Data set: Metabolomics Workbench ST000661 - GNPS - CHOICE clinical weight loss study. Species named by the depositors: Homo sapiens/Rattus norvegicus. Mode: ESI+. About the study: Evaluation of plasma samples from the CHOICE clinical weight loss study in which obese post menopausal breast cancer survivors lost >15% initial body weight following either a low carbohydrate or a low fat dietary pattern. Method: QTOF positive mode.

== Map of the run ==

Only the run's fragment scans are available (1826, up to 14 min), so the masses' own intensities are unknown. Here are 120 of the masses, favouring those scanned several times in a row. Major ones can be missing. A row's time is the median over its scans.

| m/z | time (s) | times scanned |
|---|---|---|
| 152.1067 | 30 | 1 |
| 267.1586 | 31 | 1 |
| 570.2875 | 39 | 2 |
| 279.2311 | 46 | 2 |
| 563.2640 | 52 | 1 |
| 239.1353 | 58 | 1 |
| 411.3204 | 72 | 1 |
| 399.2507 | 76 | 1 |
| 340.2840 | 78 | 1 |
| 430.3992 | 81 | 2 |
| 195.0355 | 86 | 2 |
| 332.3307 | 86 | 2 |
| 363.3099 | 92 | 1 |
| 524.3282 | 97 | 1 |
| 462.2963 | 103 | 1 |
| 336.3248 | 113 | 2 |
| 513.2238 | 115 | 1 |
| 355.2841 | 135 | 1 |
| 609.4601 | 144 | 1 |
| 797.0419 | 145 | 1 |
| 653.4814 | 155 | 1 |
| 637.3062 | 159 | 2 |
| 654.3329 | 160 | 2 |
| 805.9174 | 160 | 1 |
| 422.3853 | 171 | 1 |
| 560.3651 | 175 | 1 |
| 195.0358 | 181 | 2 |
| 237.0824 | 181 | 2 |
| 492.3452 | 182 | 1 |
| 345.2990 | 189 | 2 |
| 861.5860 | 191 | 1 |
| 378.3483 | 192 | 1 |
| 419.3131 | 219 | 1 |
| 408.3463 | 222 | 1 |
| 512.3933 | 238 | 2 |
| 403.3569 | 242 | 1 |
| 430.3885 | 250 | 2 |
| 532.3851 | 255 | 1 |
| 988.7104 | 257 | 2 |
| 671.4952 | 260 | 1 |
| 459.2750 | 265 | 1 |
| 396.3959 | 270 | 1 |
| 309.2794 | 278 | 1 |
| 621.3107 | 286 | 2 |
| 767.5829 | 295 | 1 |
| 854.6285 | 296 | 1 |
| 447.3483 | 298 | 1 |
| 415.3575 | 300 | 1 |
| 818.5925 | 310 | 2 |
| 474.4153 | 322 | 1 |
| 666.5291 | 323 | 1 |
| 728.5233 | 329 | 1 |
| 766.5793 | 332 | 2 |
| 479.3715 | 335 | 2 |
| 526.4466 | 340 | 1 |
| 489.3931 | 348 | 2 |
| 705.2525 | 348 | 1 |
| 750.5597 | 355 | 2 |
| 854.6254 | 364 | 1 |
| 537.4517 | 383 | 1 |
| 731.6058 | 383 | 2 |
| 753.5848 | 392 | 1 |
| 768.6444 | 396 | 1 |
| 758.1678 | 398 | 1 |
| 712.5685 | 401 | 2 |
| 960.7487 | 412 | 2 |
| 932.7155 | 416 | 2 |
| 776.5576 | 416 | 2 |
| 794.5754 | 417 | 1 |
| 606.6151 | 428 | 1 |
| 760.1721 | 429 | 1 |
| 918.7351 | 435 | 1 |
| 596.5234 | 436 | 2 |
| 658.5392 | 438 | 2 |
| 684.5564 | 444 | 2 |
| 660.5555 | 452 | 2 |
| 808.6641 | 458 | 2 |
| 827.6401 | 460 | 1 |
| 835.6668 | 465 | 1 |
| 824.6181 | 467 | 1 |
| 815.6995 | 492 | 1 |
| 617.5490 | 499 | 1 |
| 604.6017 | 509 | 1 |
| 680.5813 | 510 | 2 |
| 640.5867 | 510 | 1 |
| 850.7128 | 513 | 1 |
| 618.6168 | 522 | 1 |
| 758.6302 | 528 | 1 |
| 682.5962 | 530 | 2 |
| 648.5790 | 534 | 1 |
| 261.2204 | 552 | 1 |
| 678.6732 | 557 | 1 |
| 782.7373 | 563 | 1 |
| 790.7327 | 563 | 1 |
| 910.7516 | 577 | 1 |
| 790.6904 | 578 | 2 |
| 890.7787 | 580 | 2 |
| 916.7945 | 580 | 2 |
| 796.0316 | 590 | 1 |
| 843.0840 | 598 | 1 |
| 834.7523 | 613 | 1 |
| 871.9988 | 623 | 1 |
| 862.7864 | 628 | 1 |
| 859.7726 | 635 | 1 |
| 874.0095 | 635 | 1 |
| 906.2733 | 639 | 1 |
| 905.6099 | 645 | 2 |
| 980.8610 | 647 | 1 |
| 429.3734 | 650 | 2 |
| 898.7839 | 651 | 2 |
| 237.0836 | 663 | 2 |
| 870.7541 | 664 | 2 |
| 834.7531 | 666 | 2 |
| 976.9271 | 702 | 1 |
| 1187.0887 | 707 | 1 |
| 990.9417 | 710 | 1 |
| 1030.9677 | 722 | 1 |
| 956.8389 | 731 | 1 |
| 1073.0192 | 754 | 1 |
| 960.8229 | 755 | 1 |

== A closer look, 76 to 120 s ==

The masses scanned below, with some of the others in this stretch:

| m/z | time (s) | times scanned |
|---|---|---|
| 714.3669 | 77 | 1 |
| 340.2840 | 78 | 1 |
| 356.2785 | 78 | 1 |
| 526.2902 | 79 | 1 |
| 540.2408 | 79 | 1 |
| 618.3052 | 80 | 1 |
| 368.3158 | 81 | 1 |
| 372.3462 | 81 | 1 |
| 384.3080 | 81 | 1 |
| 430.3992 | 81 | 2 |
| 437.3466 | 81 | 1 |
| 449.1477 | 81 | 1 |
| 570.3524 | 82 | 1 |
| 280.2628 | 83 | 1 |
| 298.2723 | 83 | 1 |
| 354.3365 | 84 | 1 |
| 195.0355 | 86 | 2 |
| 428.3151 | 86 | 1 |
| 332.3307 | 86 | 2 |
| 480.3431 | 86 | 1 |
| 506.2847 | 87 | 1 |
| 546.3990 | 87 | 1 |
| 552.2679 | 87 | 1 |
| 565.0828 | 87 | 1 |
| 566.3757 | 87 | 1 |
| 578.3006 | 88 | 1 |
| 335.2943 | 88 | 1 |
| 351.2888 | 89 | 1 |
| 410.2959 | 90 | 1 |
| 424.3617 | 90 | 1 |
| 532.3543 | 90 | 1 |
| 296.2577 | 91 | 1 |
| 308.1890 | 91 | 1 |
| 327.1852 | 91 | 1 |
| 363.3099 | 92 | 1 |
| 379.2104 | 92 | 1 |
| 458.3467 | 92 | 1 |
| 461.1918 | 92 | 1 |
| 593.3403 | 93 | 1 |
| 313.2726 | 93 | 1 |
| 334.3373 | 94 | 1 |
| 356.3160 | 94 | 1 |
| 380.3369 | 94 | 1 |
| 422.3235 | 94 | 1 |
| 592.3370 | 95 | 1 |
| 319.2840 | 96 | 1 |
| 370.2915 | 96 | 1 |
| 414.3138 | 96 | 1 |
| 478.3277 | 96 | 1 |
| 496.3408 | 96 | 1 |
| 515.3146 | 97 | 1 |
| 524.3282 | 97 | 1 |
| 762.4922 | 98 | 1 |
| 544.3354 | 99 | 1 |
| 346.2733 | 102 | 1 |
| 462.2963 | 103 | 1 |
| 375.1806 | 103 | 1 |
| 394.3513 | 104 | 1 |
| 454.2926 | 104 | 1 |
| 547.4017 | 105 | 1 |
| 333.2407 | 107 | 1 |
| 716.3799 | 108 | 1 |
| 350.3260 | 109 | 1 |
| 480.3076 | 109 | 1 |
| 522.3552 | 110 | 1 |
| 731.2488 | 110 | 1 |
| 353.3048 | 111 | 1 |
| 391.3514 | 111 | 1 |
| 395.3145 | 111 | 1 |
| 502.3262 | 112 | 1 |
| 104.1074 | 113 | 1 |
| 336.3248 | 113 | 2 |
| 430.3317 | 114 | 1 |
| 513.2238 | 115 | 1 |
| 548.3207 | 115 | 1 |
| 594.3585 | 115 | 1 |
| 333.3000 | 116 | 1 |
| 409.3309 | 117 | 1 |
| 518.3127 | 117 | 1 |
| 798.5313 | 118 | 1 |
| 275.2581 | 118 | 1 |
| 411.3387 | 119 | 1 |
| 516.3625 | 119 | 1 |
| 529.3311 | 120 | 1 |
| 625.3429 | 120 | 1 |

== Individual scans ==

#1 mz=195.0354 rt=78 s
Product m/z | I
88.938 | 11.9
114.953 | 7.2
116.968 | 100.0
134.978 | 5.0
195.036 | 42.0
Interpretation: Likely inorganic or metal-containing ion. Estimated probability 0.80.

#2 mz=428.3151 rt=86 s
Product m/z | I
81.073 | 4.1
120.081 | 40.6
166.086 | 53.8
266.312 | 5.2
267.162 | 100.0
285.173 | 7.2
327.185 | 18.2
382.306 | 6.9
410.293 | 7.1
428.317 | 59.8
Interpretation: Likely formula C27H41NO3 ([M+H]+, ion C27H42NO3+). Estimated probability 0.92. Class: Carboxylic acids and derivatives.
Peak formulas, by exact mass: 120.081 C8H10N+ | 166.086 C9H12NO2+ | 267.162 C18H21NO+• | 428.317 C27H42NO3+ precursor

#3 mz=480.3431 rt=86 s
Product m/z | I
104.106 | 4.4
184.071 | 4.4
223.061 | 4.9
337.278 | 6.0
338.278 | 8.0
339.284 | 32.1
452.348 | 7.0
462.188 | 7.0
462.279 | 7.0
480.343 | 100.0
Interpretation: Best ion formula, uncertain: C24H51NO6P+. The call may need more than this one scan.

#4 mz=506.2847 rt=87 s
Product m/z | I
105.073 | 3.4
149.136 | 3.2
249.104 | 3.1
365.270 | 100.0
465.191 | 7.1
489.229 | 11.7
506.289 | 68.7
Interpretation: Best ion formula, uncertain: C24H45NO8P+. This scan alone may not settle the call. Estimated probability 0.69.
Peak formulas, by exact mass: 365.270 C22H37O4+ | 506.289 C24H45NO8P+ precursor

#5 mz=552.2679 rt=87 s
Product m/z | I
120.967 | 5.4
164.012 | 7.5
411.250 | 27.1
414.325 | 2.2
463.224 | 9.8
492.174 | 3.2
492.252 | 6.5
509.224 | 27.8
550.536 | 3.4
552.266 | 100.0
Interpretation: Likely formula C26H44NO8P ([M+Na]+, ion C26H44NNaO8P+). Estimated probability 0.94. Class: Glycerophospholipids.
Peak formulas, by exact mass: 411.250 C24H36NaO4+ | 552.266 C26H44NNaO8P+ precursor
Ranked candidates for C26H44NO8P [M+Na]+: 0.14 CCCCCC=CCC=CCC=CCC=CCCCC(=O)OC(COC=O)COP(=O)(O)OCCN (in silico) | 0.06 CCCCCC=CCC=CCC=CCC=CCCCC(=O)OCC(COP(=O)(O)OCCN)OC=O (in silico) | 0.80 something else

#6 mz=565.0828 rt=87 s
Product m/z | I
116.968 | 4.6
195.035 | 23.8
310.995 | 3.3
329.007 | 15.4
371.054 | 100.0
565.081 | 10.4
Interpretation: Candidate ion formulas, none certain: C27H22N2O8PS+ 0.58; C16H27N2O16P2+ 0.17. If right, neutral C27H21N2O8PS, [M+H]+.

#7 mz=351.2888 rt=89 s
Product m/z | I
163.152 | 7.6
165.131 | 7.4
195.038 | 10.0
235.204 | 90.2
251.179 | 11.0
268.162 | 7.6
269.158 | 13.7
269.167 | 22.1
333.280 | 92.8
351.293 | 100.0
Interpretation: Candidate ion formulas, none certain: C22H39O3+ 0.92. If right, neutral C22H38O3, [M+H]+. Assuming C22H39O3+: assigned ions: 333.280 C22H37O2+, 235.204 C16H27O+. Mass differences fit H2O to 333.280.

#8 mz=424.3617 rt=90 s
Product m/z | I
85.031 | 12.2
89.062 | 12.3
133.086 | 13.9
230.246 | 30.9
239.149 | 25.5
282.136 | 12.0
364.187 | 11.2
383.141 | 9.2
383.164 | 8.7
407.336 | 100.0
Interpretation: Tentatively Laureth-5, CCCCCCCCCCCCOCCOCCOCCOCCOCCO or a related isomer (C22H46O6, [M+NH4]+). Estimated probability 0.53.
Peak formulas, by exact mass: 239.149 C10H23O6+ | 407.336 C22H47O6+ loss of NH3

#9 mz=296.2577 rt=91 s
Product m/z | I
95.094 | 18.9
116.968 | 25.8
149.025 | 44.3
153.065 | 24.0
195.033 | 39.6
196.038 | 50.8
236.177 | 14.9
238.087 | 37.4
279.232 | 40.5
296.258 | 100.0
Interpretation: Best ion formula, uncertain: C18H34NO2+. This scan alone may not settle the call.

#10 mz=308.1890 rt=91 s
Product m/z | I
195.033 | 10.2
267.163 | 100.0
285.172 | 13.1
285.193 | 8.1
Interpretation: Candidate ion formulas, none certain: C14H30NO4S+ 0.10.

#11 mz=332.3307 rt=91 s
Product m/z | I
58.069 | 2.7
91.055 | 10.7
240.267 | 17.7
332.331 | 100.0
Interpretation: Tentatively dodecyl-[(4-ethylphenyl)methyl]-dimethylazanium, CCCCCCCCCCCC[N+](C)(C)Cc1ccc(CC)cc1 or a related isomer (C23H42N, [M]+). Estimated probability 0.67. Class: Benzene and substituted derivatives. This scan alone may not settle the call.
Peak formulas, by exact mass: 240.267 C16H34N+ loss of C7H8 | 332.331 C23H42N+ precursor

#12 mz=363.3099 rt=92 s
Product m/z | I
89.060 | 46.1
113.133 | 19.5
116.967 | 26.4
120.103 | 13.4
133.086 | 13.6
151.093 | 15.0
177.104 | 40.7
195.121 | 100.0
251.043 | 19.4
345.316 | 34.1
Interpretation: By mass alone: 113.133 C8H17+, 89.060 C4H9O2+. Possible markers: 89.060 (polyethylene glycol unit).

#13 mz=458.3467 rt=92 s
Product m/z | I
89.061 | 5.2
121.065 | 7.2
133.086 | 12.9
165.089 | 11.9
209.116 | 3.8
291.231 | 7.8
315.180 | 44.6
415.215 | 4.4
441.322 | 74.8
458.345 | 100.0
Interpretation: Likely formula C25H44O6 ([M+NH4]+, ion C25H48NO6+). Estimated probability 0.98. Class: Benzene and substituted derivatives.
Peak formulas, by exact mass: 121.065 C8H9O+ | 209.116 C12H17O3+ | 315.180 C16H27O6+ | 441.322 C25H45O6+ loss of NH3 | 458.345 C25H48NO6+ precursor
Ranked candidates for C25H44O6 [M+NH4]+: 0.50 CCCCCCC(C)(C)c1ccc(OCCOCCOCCOCCOCCO)cc1 | 0.06 CCCCCCCCCc1ccc(OCCOCCOCCOCCOCCO)cc1 | 0.04 CCC(C)CCC(CC)c1ccc(OCCOCCOCCOCCOCCO)cc1 | 0.04 CCCCCC(C)(CC)c1ccc(OCCOCCOCCOCCOCCO)cc1 | 0.36 something else

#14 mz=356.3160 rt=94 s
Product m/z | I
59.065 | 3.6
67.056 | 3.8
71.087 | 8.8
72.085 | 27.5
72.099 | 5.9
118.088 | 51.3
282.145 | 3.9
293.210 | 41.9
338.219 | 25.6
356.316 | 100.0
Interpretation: Best ion formula, uncertain: C21H42NO3+.

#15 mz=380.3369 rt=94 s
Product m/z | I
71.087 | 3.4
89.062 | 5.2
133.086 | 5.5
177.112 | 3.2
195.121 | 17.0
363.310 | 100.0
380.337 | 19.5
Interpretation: Likely 3,6,9,12-Tetraoxatetracosan-1-ol, CCCCCCCCCCCCOCCOCCOCCOCCO or a close isomer (C20H42O5, [M+NH4]+). Estimated probability 0.75. Class: Organooxygen compounds. This scan alone may not settle the call.
Peak formulas, by exact mass: 363.310 C20H43O5+ loss of NH3 | 380.337 C20H46NO5+ precursor

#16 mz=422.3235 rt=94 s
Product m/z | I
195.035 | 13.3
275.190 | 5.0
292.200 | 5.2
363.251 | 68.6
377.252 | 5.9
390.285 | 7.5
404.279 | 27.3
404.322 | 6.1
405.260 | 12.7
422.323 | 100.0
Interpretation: Tentatively the lipid CAR 16:0 (C23H45NO4, [M+Na]+). Estimated probability 0.58.
Peak formulas, by exact mass: 363.251 C20H36NaO4+ loss of C3H9N | 422.323 C23H45NNaO4+ precursor

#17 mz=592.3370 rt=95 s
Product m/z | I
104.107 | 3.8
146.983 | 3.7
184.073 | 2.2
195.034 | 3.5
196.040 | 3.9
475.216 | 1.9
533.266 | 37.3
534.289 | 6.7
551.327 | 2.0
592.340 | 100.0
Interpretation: Likely formula C30H52NO7P ([M+Na]+, ion C30H52NNaO7P+). Estimated probability 0.89. Class: Glycerophospholipids.
Peak formulas, by exact mass: 104.107 C5H14NO+ | 146.983 C2H5NaO4P+ | 533.266 C27H43NaO7P+ loss of C3H9N | 592.340 C30H52NNaO7P+ precursor

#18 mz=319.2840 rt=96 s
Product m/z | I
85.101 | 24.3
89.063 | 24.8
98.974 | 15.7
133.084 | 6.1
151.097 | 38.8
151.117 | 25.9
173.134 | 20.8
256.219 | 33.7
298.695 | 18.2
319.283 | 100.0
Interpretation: Tentatively Triethylene Glycol Monododecyl Ether, CCCCCCCCCCCCOCCOCCOCCO or a related isomer (C18H38O4, [M+H]+).

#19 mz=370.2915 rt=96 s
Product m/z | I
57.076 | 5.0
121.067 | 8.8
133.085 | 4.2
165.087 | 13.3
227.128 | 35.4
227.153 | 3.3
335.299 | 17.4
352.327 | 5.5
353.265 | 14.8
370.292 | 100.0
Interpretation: Mass differences fit NH3 to 353.265.

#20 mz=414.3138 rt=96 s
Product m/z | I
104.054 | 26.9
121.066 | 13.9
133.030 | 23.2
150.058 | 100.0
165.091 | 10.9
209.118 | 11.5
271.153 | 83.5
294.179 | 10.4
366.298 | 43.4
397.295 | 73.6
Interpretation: By mass alone: 121.066 C8H9O+.

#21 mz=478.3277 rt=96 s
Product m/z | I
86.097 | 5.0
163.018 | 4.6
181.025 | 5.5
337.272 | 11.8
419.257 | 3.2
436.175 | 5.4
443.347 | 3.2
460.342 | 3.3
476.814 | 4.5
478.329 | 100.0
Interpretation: Tentatively the lipid LPC 16:0 (C24H50NO7P, [M+H-H2O]+).

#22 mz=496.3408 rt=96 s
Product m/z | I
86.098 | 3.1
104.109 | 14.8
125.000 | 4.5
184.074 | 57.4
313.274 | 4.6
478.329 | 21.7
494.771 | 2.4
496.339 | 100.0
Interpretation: Lipid: LPC 16:0 (C24H50NO7P, [M+H]+).
Peak formulas, by exact mass: 125.000 C2H6O4P+ | 184.074 C5H15NO4P+ | 313.274 C19H37O3+ | 478.329 C24H49NO6P+ loss of H2O | 496.339 C24H51NO7P+ precursor

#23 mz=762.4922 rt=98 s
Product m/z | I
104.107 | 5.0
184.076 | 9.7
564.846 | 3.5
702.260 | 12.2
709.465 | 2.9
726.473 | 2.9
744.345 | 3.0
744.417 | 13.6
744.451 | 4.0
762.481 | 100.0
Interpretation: Mass differences fit 2 H2O to 726.473. By mass alone: 104.107 C5H14NO+. Possible markers: 104.107 (choline).

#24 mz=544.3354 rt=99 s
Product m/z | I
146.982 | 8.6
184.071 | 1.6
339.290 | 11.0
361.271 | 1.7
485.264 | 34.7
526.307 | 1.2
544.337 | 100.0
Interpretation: Likely formula C26H52NO7P ([M+Na]+, ion C26H52NNaO7P+). Estimated probability 0.98. Class: Glycerophospholipids.
Peak formulas, by exact mass: 146.982 C2H5NaO4P+ | 339.290 C21H39O3+ | 361.271 C21H38NaO3+ | 485.264 C23H43NaO7P+ loss of C3H9N | 544.337 C26H52NNaO7P+ precursor

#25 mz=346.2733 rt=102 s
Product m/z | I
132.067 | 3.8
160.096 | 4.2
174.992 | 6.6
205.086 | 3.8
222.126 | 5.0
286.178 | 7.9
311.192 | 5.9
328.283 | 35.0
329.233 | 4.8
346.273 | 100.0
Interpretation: Best ion formula, uncertain: C22H36NO2+.

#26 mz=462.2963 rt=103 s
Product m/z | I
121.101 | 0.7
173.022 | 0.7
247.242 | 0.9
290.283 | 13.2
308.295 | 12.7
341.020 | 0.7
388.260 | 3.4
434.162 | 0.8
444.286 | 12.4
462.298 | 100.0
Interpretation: Tentatively the lipid LPE O-18:3 (C23H44NO6P, [M+H]+). The call may need more than this one scan. Estimated probability 0.54.
Peak formulas, by exact mass: 121.101 C9H13+ | 247.242 C18H31+ | 290.283 C20H36N+ | 308.295 C20H38NO+ | 388.260 C20H39NO4P+ loss of C3H6O2 | 444.286 C23H43NO5P+ loss of H2O | 462.298 C23H45NO6P+ precursor

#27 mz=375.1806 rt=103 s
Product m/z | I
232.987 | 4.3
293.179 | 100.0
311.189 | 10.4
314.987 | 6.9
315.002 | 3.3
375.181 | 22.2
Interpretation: Candidate ion formulas, none certain: C22H23N4O2+ 0.20.

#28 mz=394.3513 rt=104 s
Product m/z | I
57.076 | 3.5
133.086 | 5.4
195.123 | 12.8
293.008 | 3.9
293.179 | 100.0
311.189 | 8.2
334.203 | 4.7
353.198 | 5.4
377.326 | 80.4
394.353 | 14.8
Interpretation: Best ion formula, uncertain: C21H48NO5+.

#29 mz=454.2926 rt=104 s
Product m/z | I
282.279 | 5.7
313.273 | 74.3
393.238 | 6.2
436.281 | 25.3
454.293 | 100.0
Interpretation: LPE 16:0, C21H44NO7P, [M+H]+; lysophosphatidylethanolamine by its class-specific fragments.
Peak formulas, by exact mass: 282.279 C18H36NO+ | 313.273 C19H37O3+ | 393.238 C19H38O6P+ loss of C2H7NO | 436.281 C21H43NO6P+ loss of H2O | 454.293 C21H45NO7P+ precursor

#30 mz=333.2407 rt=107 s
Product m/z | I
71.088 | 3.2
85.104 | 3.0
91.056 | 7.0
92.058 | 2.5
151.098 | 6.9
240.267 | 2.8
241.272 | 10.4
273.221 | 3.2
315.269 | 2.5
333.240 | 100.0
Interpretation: Mass differences fit C2H4O2 to 273.221.

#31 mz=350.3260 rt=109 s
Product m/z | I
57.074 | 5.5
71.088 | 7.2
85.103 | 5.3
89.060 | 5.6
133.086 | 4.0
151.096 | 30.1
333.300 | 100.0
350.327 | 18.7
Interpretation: Tentatively 2-[2-(2-tridecoxyethoxy)ethoxy]ethanol, CCCCCCCCCCCCCOCCOCCOCCO or a related isomer (C19H40O4, [M+NH4]+). Estimated probability 0.51.
Peak formulas, by exact mass: 151.096 C6H15O4+ | 333.300 C19H41O4+ loss of NH3 | 350.327 C19H44NO4+ precursor
Ranked candidates for C19H40O4 [M+NH4]+: 0.35 2-[2-(2-tridecoxyethoxy)ethoxy]ethanol, CCCCCCCCCCCCCOCCOCCOCCO | 0.05 2-[2-[2-(11-methyldodecoxy)ethoxy]ethoxy]ethanol, CC(C)CCCCCCCCCCOCCOCCOCCO | 0.60 something else

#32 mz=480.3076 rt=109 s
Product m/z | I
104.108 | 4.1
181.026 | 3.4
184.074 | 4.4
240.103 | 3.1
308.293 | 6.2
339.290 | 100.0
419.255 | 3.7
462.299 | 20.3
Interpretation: [M+H]+ of LPE 18:1, C23H46NO7P (rule-based lipid annotation).
Peak formulas, by exact mass: 308.293 C20H38NO+ | 339.290 C21H39O3+ | 462.299 C23H45NO6P+ loss of H2O

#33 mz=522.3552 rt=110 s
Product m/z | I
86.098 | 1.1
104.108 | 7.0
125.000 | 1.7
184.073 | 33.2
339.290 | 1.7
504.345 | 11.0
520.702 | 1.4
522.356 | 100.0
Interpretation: Lipid: LPC 18:1 (C26H52NO7P, [M+H]+).
Peak formulas, by exact mass: 125.000 C2H6O4P+ | 184.073 C5H15NO4P+ | 339.290 C21H39O3+ | 504.345 C26H51NO6P+ loss of H2O | 522.356 C26H53NO7P+ precursor

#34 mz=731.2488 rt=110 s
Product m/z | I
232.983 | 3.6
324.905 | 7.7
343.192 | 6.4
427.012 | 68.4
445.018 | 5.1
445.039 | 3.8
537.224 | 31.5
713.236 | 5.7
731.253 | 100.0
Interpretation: Candidate ion formulas, none certain: C27H49NaO19P+ 0.25.

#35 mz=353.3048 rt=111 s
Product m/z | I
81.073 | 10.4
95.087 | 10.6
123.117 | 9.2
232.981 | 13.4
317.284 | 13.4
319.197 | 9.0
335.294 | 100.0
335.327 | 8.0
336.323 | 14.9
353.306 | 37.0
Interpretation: Likely formula C22H40O3 ([M+H]+, ion C22H41O3+). Estimated probability 0.78.
Peak formulas, by exact mass: 123.117 C9H15+ | 317.284 C22H37O+ loss of 2 H2O | 335.294 C22H39O2+ loss of H2O | 353.306 C22H41O3+ precursor

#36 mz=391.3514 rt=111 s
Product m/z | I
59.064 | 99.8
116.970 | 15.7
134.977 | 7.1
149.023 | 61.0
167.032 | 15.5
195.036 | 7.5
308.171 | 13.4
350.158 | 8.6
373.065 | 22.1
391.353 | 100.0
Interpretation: Ion formula C21H47N2O4+; adduct and structure open. Another ion of the same compound would help confirm this.

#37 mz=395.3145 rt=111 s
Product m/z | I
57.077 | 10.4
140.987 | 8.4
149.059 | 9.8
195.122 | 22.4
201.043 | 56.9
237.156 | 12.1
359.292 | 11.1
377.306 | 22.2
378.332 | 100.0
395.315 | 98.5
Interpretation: Best ion formula, uncertain: C24H43O4+. This scan alone may not settle the call.

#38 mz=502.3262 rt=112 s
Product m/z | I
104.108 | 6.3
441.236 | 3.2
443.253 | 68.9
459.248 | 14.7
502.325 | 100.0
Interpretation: Probably LPC O-16:1, C24H50NO6P, as [M+Na]+. Estimated probability 0.83.
Peak formulas, by exact mass: 443.253 C21H41NaO6P+ loss of C3H9N | 502.325 C24H50NNaO6P+ precursor

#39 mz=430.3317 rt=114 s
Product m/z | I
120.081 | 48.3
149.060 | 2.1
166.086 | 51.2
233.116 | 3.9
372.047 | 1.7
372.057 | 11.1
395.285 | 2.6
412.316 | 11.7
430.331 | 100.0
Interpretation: Likely formula C27H43NO3 ([M+H]+, ion C27H44NO3+). Estimated probability 0.94. Class: Carboxylic acids and derivatives.
Peak formulas, by exact mass: 120.081 C8H10N+ | 149.060 C9H9O2+ | 166.086 C9H12NO2+ | 233.116 C14H17O3+ | 430.331 C27H44NO3+ precursor

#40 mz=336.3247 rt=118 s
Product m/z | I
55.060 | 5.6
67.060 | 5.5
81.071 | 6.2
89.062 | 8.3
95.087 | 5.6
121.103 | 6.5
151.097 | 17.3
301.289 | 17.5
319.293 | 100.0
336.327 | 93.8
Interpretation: Ion formula C22H42NO+; adduct and structure open. This scan alone may not settle the call. Some main peaks are unassigned, so the spectrum may be mixed.

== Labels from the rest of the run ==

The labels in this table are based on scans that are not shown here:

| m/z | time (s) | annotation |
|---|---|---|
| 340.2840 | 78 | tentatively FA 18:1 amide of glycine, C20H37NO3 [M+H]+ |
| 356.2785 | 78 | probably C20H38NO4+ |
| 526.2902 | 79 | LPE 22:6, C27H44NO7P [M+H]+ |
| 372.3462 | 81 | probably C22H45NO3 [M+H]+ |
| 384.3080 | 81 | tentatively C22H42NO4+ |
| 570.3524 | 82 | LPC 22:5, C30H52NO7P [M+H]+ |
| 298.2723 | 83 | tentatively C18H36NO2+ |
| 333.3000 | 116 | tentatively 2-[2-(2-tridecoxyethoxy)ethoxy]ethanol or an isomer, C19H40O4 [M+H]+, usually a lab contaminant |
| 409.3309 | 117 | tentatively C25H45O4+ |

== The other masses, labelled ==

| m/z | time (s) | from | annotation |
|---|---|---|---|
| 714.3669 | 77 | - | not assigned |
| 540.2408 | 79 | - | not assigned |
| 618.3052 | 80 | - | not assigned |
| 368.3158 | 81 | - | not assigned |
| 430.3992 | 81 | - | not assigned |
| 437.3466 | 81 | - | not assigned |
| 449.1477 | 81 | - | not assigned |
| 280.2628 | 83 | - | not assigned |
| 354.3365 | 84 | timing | probably [M+H-H2O]+ of the molecule that gives 372.3462 (C22H45NO3) |
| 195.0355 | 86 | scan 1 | probably an inorganic or metal-containing ion |
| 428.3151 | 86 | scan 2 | probably C27H41NO3 [M+H]+ |
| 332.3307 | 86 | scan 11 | tentatively dodecyl-[(4-ethylphenyl)methyl]-dimethylazanium or an isomer, C23H42N [M]+, usually a lab contaminant |
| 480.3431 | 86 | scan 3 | tentatively C24H51NO6P+ |
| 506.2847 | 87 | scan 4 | tentatively C24H45NO8P+ |
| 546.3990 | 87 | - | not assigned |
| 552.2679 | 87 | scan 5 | probably C26H44NO8P [M+Na]+ |
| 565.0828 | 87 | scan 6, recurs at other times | not assigned (perhaps background, or a peak's tail) |
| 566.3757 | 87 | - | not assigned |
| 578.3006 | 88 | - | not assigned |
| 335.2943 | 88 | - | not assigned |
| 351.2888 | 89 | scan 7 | not assigned |
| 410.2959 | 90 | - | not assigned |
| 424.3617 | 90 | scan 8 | tentatively Laureth-5 or an isomer, C22H46O6 [M+NH4]+, usually a lab contaminant |
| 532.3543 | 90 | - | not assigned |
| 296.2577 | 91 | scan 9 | tentatively C18H34NO2+ |
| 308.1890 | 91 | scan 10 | not assigned |
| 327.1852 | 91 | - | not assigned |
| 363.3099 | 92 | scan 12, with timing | probably [M+H]+ of the molecule that gives 380.3369 (likely 3,6,9,12-Tetraoxatetracosan-1-ol or an isomer), usually a lab contaminant |
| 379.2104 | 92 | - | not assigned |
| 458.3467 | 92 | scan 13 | probably C25H44O6 [M+NH4]+ |
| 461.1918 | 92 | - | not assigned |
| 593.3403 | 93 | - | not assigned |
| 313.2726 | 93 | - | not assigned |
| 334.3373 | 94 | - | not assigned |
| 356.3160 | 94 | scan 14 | tentatively C21H42NO3+ |
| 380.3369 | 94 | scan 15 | likely 3,6,9,12-Tetraoxatetracosan-1-ol or an isomer, C20H42O5 [M+NH4]+, usually a lab contaminant |
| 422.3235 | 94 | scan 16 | tentatively CAR 16:0, C23H45NO4 [M+Na]+ |
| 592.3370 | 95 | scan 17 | probably C30H52NO7P [M+Na]+ |
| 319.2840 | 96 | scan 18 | tentatively Triethylene Glycol Monododecyl Ether or an isomer, C18H38O4 [M+H]+, usually a lab contaminant |
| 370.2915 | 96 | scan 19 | not assigned |
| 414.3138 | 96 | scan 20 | not assigned |
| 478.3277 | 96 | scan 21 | tentatively LPC 16:0, C24H50NO7P [M+H-H2O]+ |
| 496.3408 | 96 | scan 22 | LPC 16:0, C24H50NO7P [M+H]+ |
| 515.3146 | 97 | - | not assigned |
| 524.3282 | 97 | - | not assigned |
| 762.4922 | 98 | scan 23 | not assigned |
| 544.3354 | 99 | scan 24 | probably C26H52NO7P [M+Na]+ |
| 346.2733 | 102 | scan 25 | tentatively C22H36NO2+ |
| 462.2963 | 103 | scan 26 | tentatively LPE O-18:3, C23H44NO6P [M+H]+ |
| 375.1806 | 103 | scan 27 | not assigned |
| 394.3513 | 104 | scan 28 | tentatively C21H48NO5+ |
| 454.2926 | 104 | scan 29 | LPE 16:0, C21H44NO7P [M+H]+ |
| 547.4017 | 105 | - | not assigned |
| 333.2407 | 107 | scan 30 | not assigned |
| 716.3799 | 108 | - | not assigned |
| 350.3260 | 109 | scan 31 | tentatively 2-[2-(2-tridecoxyethoxy)ethoxy]ethanol or an isomer, C19H40O4 [M+NH4]+, usually a lab contaminant |
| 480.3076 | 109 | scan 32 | LPE 18:1, C23H46NO7P [M+H]+ |
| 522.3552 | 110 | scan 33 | LPC 18:1, C26H52NO7P [M+H]+ |
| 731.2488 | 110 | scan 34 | not assigned |
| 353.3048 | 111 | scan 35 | probably C22H40O3 [M+H]+ |
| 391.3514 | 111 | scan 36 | probably C21H47N2O4+ |
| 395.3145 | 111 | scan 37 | tentatively C24H43O4+ |
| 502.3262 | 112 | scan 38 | likely LPC O-16:1, C24H50NO6P [M+Na]+ |
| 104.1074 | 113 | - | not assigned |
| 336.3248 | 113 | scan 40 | probably C22H42NO+ (the spectrum may be mixed) |
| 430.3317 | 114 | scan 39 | probably C27H43NO3 [M+H]+ |
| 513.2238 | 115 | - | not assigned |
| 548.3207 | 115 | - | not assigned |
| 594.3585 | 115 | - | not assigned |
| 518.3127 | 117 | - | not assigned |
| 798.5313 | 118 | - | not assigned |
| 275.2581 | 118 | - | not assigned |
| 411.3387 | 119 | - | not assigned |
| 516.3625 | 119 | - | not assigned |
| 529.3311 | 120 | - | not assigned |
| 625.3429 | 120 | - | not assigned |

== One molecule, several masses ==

- At 81 s, 2 masses probably come from one molecule, C22H45NO3: 372.3462 [M+H]+ and 354.3365 [M+H-H2O]+.
- At 94 s, 2 masses probably come from one molecule, likely 3,6,9,12-Tetraoxatetracosan-1-ol or an isomer (C20H42O5), usually a lab contaminant: 380.3369 [M+NH4]+ and 363.3099 [M+H]+.